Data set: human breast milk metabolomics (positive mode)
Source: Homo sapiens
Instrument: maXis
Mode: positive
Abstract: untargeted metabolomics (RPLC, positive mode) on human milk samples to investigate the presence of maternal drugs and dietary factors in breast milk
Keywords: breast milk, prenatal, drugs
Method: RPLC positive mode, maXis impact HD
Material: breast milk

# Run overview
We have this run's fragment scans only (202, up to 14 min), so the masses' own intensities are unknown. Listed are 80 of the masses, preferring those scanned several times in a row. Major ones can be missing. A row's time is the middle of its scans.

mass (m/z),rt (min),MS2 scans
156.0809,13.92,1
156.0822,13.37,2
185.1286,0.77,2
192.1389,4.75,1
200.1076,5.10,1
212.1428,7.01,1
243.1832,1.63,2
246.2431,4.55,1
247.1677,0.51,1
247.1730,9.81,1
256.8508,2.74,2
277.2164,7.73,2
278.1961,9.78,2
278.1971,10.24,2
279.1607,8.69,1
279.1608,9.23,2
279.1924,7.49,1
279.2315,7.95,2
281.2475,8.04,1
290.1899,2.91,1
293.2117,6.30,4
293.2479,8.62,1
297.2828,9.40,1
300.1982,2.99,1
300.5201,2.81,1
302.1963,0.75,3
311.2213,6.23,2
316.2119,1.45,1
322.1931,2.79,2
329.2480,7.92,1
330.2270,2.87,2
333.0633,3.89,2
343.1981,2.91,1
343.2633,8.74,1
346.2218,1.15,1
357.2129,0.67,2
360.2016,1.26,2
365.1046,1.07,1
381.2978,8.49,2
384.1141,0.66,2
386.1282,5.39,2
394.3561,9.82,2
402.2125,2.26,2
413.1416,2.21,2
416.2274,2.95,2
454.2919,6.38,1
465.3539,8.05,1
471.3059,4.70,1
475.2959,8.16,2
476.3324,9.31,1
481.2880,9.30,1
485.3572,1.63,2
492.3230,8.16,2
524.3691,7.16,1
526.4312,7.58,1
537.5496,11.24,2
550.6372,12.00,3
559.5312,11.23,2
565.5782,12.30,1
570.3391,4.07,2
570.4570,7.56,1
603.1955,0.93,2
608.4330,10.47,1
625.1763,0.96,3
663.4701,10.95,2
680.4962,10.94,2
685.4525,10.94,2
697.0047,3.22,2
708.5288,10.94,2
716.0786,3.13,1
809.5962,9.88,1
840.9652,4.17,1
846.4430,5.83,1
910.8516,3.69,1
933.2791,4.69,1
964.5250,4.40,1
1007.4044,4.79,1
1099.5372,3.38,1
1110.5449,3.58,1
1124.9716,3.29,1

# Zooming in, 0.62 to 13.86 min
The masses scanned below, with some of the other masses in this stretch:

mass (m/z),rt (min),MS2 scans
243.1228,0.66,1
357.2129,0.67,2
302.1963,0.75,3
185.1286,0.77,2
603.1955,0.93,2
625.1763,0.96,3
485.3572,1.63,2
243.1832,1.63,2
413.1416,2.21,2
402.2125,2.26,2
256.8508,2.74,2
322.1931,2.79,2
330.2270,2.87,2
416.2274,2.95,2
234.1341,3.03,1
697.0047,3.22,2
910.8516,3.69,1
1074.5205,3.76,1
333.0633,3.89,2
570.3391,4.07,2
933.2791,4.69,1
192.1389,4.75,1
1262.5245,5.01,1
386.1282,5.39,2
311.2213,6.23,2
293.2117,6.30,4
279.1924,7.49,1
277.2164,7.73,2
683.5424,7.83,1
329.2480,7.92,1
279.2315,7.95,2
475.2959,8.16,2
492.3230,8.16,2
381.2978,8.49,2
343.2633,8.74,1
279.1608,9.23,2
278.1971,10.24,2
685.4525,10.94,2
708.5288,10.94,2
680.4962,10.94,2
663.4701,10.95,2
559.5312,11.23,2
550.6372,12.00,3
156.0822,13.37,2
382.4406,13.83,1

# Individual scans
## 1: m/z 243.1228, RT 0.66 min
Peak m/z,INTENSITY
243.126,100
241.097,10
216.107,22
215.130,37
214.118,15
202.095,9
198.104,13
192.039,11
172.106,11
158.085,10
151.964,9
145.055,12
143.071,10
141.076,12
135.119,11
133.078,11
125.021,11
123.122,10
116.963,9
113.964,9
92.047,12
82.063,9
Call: Tentative composition C13H15N4O+. This scan alone may not settle the call.

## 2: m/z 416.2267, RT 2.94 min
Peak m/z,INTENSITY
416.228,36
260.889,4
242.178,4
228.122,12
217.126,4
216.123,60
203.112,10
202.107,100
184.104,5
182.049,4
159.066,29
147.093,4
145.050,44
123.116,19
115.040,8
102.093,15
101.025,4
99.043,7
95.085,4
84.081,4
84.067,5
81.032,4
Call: Likely formula C20H33NO8 ([M+H]+, ion C20H34NO8+).
Structure candidates for C20H33NO8 [M+H]+, most likely first:
COC(=O)CCC(=O)OC1CC(C)(C)N(CCOC(=O)CCC(=O)O)C(C)(C)C1 (in silico): 0.21
other: 0.79
Annotated peaks:
416.228 = C20H34NO8+ (precursor)
228.122 = C11H18NO4+ loss of C9H16O4
216.123 = C10H18NO4+
202.107 = C9H16NO4+
159.066 = C7H11O4+
145.050 = C6H9O4+
123.116 = C9H15+
115.040 = C5H7O3+
102.093 = C5H12NO+
101.025 = C4H5O3+
99.043 = C5H7O2+

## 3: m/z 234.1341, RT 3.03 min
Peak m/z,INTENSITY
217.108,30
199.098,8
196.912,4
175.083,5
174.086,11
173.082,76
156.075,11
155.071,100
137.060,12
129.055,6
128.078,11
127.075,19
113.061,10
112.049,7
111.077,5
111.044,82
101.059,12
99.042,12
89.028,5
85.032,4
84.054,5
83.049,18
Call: Composition C10H20NO5+; not identified further.
Annotated peaks:
217.108 = C10H17O5+ loss of NH3
199.098 = C10H15O4+ loss of H2O + NH3
173.082 = C8H13O4+ loss of C2H7NO
155.071 = C8H11O3+
137.060 = C8H9O2+
129.055 = C6H9O3+ loss of C4H11NO2
127.075 = C7H11O2+ loss of C3H9NO3
113.061 = C6H9O2+ loss of C4H11NO3
111.044 = C6H7O2+
101.059 = C5H9O2+ loss of C5H11NO3
83.049 = C5H7O+ loss of C5H13NO4

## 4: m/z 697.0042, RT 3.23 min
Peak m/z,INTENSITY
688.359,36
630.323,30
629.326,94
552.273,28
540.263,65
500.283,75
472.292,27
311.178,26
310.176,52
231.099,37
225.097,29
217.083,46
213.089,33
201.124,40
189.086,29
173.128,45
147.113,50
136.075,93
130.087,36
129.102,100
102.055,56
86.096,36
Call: Small ions: 102.055 C4H8NO2+, 86.096 C5H12N+. Often a marker: 86.096 (leucine or isoleucine immonium); isomers are possible.

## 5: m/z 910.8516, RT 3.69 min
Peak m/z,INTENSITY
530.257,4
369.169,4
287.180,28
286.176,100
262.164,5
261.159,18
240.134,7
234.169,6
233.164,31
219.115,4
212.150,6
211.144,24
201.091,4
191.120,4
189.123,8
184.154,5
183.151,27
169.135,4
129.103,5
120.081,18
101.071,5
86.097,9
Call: Small ions: 120.081 C8H10N+, 86.097 C5H12N+. Often a marker: 120.081 (phenylalanine immonium); isomers are possible.

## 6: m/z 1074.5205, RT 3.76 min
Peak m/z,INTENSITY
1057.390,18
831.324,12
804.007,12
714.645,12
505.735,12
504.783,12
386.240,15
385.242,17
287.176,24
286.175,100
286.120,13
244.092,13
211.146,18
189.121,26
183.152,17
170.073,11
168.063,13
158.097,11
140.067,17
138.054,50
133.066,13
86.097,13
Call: Small ions: 158.097 C11H12N+, 86.097 C5H12N+.

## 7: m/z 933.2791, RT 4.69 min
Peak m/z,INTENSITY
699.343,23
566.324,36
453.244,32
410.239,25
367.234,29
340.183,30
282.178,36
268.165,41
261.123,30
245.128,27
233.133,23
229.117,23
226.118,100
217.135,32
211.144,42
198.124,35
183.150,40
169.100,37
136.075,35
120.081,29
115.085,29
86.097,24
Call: Small ions: 86.097 C5H12N+. Often a marker: 86.097 (leucine or isoleucine immonium); isomers are possible.

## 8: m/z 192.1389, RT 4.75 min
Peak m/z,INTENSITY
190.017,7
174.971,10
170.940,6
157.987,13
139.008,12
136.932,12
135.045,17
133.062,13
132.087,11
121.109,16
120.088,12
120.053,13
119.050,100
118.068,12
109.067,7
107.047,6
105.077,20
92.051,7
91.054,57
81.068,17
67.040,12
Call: Composition C12H18NO+; not identified further. Likely class: Benzene and substituted derivatives.
Annotated peaks:
119.050 = C8H7O+ loss of C4H11N
92.051 = C6H6N+ loss of C6H12O
91.054 = C7H7+ loss of C5H11NO
81.068 = C6H9+ loss of C6H9NO

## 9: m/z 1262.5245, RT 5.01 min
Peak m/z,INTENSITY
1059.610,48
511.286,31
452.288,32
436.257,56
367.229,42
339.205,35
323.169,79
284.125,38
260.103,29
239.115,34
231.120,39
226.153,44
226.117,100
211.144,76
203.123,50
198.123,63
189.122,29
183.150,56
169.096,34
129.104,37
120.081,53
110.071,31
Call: Small ions: 129.104 C6H13N2O+.

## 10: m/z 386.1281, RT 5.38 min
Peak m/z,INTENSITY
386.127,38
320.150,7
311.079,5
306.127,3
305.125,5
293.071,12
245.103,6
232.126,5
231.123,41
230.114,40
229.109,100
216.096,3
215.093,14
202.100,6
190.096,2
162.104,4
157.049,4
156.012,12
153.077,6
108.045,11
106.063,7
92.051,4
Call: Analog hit: Sulfapyrazole | Cc1cc(NS(=O)(=O)c2ccc(N)cc2)n(-c2ccccc2)n1 | [M+H]+ | delta +57.0215 | +C2H3NO. Likely C18H19N5O3S, observed as [M+H]+. The scaffold is a hypothesis.
Annotated peaks:
386.127 = C18H20N5O3S+ (precursor)
293.071 = C12H13N4O3S+ loss of C6H7N
231.123 = C12H15N4O+ loss of C6H5NO2S
229.109 = C12H13N4O+ loss of C6H7NO2S
215.093 = C11H11N4O+ loss of C7H9NO2S
190.096 = C5H12N5O3+ loss of C13H8S
156.012 = C6H6NO2S+
108.045 = C6H6NO+
92.051 = C6H6N+

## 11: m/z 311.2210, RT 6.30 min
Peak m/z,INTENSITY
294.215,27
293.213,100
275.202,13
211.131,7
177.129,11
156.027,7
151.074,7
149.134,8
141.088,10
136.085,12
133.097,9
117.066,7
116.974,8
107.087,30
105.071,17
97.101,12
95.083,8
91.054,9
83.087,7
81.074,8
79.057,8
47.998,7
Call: Composition C18H31O4+; not identified further.
Annotated peaks:
293.213 = C18H29O3+ loss of H2O
275.202 = C18H27O2+ loss of 2 H2O
177.129 = C12H17O+ loss of C6H14O3
149.134 = C11H17+ loss of C7H14O4
107.087 = C8H11+
105.071 = C8H9+
97.101 = C7H13+
91.054 = C7H7+

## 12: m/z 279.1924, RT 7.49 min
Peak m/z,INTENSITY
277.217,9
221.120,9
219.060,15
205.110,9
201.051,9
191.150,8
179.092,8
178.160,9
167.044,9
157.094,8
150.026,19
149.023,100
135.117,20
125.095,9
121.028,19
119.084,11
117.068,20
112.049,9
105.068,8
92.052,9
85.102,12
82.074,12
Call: Small ions: 112.049 C4H6N3O+, 85.102 C6H13+.

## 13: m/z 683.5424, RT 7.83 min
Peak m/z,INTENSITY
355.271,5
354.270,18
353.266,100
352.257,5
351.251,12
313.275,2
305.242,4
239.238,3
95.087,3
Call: Composition C38H76NaO8+; not identified further.
Annotated peaks:
353.266 = C19H38NaO4+

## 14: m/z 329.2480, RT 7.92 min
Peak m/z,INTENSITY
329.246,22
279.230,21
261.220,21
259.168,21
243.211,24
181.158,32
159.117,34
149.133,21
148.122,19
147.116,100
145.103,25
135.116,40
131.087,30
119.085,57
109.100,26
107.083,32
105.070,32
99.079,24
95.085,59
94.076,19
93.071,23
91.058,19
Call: Composition C22H33O2+; not identified further.
Annotated peaks:
329.246 = C22H33O2+ (precursor)
279.230 = C18H31O2+ loss of C4H2
261.220 = C18H29O+ loss of C4H4O
259.168 = C17H23O2+ loss of C5H10
243.211 = C18H27+ loss of C4H6O2
181.158 = C12H21O+ loss of C10H12O
159.117 = C12H15+ loss of C10H18O2
149.133 = C11H17+ loss of C11H16O2
147.116 = C11H15+ loss of C11H18O2
145.103 = C11H13+ loss of C11H20O2
135.116 = C10H15+ loss of C12H18O2
131.087 = C10H11+ loss of C12H22O2
119.085 = C9H11+
105.070 = C8H9+
99.079 = C6H11O+
95.085 = C7H11+
93.071 = C7H9+

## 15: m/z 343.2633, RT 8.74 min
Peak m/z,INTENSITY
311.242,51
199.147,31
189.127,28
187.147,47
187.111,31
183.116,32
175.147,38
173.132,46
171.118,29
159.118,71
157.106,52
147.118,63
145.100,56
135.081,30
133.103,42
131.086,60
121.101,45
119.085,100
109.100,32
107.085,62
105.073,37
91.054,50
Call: Composition C23H35O2+; not identified further.
Annotated peaks:
199.147 = C15H19+ loss of C8H16O2
189.127 = C13H17O+ loss of C10H18O
187.147 = C14H19+ loss of C9H16O2
187.111 = C13H15O+ loss of C10H20O
183.116 = C14H15+ loss of C9H20O2
175.147 = C13H19+ loss of C10H16O2
173.132 = C13H17+ loss of C10H18O2
171.118 = C13H15+ loss of C10H20O2
159.118 = C12H15+ loss of C11H20O2
147.118 = C11H15+ loss of C12H20O2
145.100 = C11H13+ loss of C12H22O2
135.081 = C9H11O+
131.086 = C10H11+
121.101 = C9H13+
119.085 = C9H11+
109.100 = C8H13+
107.085 = C8H11+
91.054 = C7H7+

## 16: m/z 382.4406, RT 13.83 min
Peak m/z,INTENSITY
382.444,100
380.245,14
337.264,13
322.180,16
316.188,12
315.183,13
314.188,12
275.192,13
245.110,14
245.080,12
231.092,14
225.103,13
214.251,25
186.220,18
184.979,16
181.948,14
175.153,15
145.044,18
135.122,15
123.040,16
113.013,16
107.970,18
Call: Tentative composition C26H56N+. Much of the strong signal is not assigned to this ion.

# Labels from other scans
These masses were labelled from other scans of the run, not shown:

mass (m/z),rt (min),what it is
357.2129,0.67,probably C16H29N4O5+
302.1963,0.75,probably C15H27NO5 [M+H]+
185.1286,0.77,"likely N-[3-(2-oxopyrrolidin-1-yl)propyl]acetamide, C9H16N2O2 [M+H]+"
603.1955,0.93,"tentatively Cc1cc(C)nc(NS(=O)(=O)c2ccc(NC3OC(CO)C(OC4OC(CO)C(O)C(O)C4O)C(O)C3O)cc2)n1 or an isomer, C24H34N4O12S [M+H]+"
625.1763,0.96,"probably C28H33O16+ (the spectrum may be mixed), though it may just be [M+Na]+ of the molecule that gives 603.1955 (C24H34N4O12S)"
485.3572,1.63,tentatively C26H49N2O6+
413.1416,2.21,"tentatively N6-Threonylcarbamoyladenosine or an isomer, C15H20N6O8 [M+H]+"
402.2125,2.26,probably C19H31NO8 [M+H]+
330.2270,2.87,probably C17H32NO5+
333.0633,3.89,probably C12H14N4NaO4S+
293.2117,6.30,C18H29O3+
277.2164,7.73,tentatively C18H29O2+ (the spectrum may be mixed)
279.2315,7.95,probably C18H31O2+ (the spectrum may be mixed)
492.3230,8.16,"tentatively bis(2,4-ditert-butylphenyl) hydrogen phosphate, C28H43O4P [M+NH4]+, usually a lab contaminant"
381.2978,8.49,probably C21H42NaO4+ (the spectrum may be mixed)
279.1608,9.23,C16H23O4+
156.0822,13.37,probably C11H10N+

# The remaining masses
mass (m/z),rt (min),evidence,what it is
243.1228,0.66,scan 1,tentatively C13H15N4O+
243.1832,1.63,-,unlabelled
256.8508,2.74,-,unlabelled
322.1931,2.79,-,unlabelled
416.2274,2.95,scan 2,probably C20H33NO8 [M+H]+
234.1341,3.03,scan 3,C10H20NO5+
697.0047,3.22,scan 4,unlabelled
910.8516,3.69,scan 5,unlabelled
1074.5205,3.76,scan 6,unlabelled
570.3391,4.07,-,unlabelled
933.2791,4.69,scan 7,unlabelled
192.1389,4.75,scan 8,C12H18NO+
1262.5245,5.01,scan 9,unlabelled
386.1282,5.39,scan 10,probably C18H19N5O3S [M+H]+
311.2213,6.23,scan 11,C18H31O4+
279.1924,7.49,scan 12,unlabelled
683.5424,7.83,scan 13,C38H76NaO8+
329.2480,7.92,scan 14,C22H33O2+
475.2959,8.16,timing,"probably [M+H]+ of the molecule that gives 492.3230 (C28H43O4P), usually a lab contaminant"
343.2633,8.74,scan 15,C23H35O2+
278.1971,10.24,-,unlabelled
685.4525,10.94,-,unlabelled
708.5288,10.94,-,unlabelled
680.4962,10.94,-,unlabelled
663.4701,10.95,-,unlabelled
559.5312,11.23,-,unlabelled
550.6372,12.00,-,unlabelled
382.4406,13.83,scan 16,tentatively C26H56N+ (the spectrum may be mixed)

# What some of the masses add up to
- At 8.16 min, 2 masses probably come from one molecule, tentatively bis(2,4-ditert-butylphenyl) hydrogen phosphate (C28H43O4P), usually a lab contaminant: 492.3230 [M+NH4]+ and 475.2959 [M+H]+.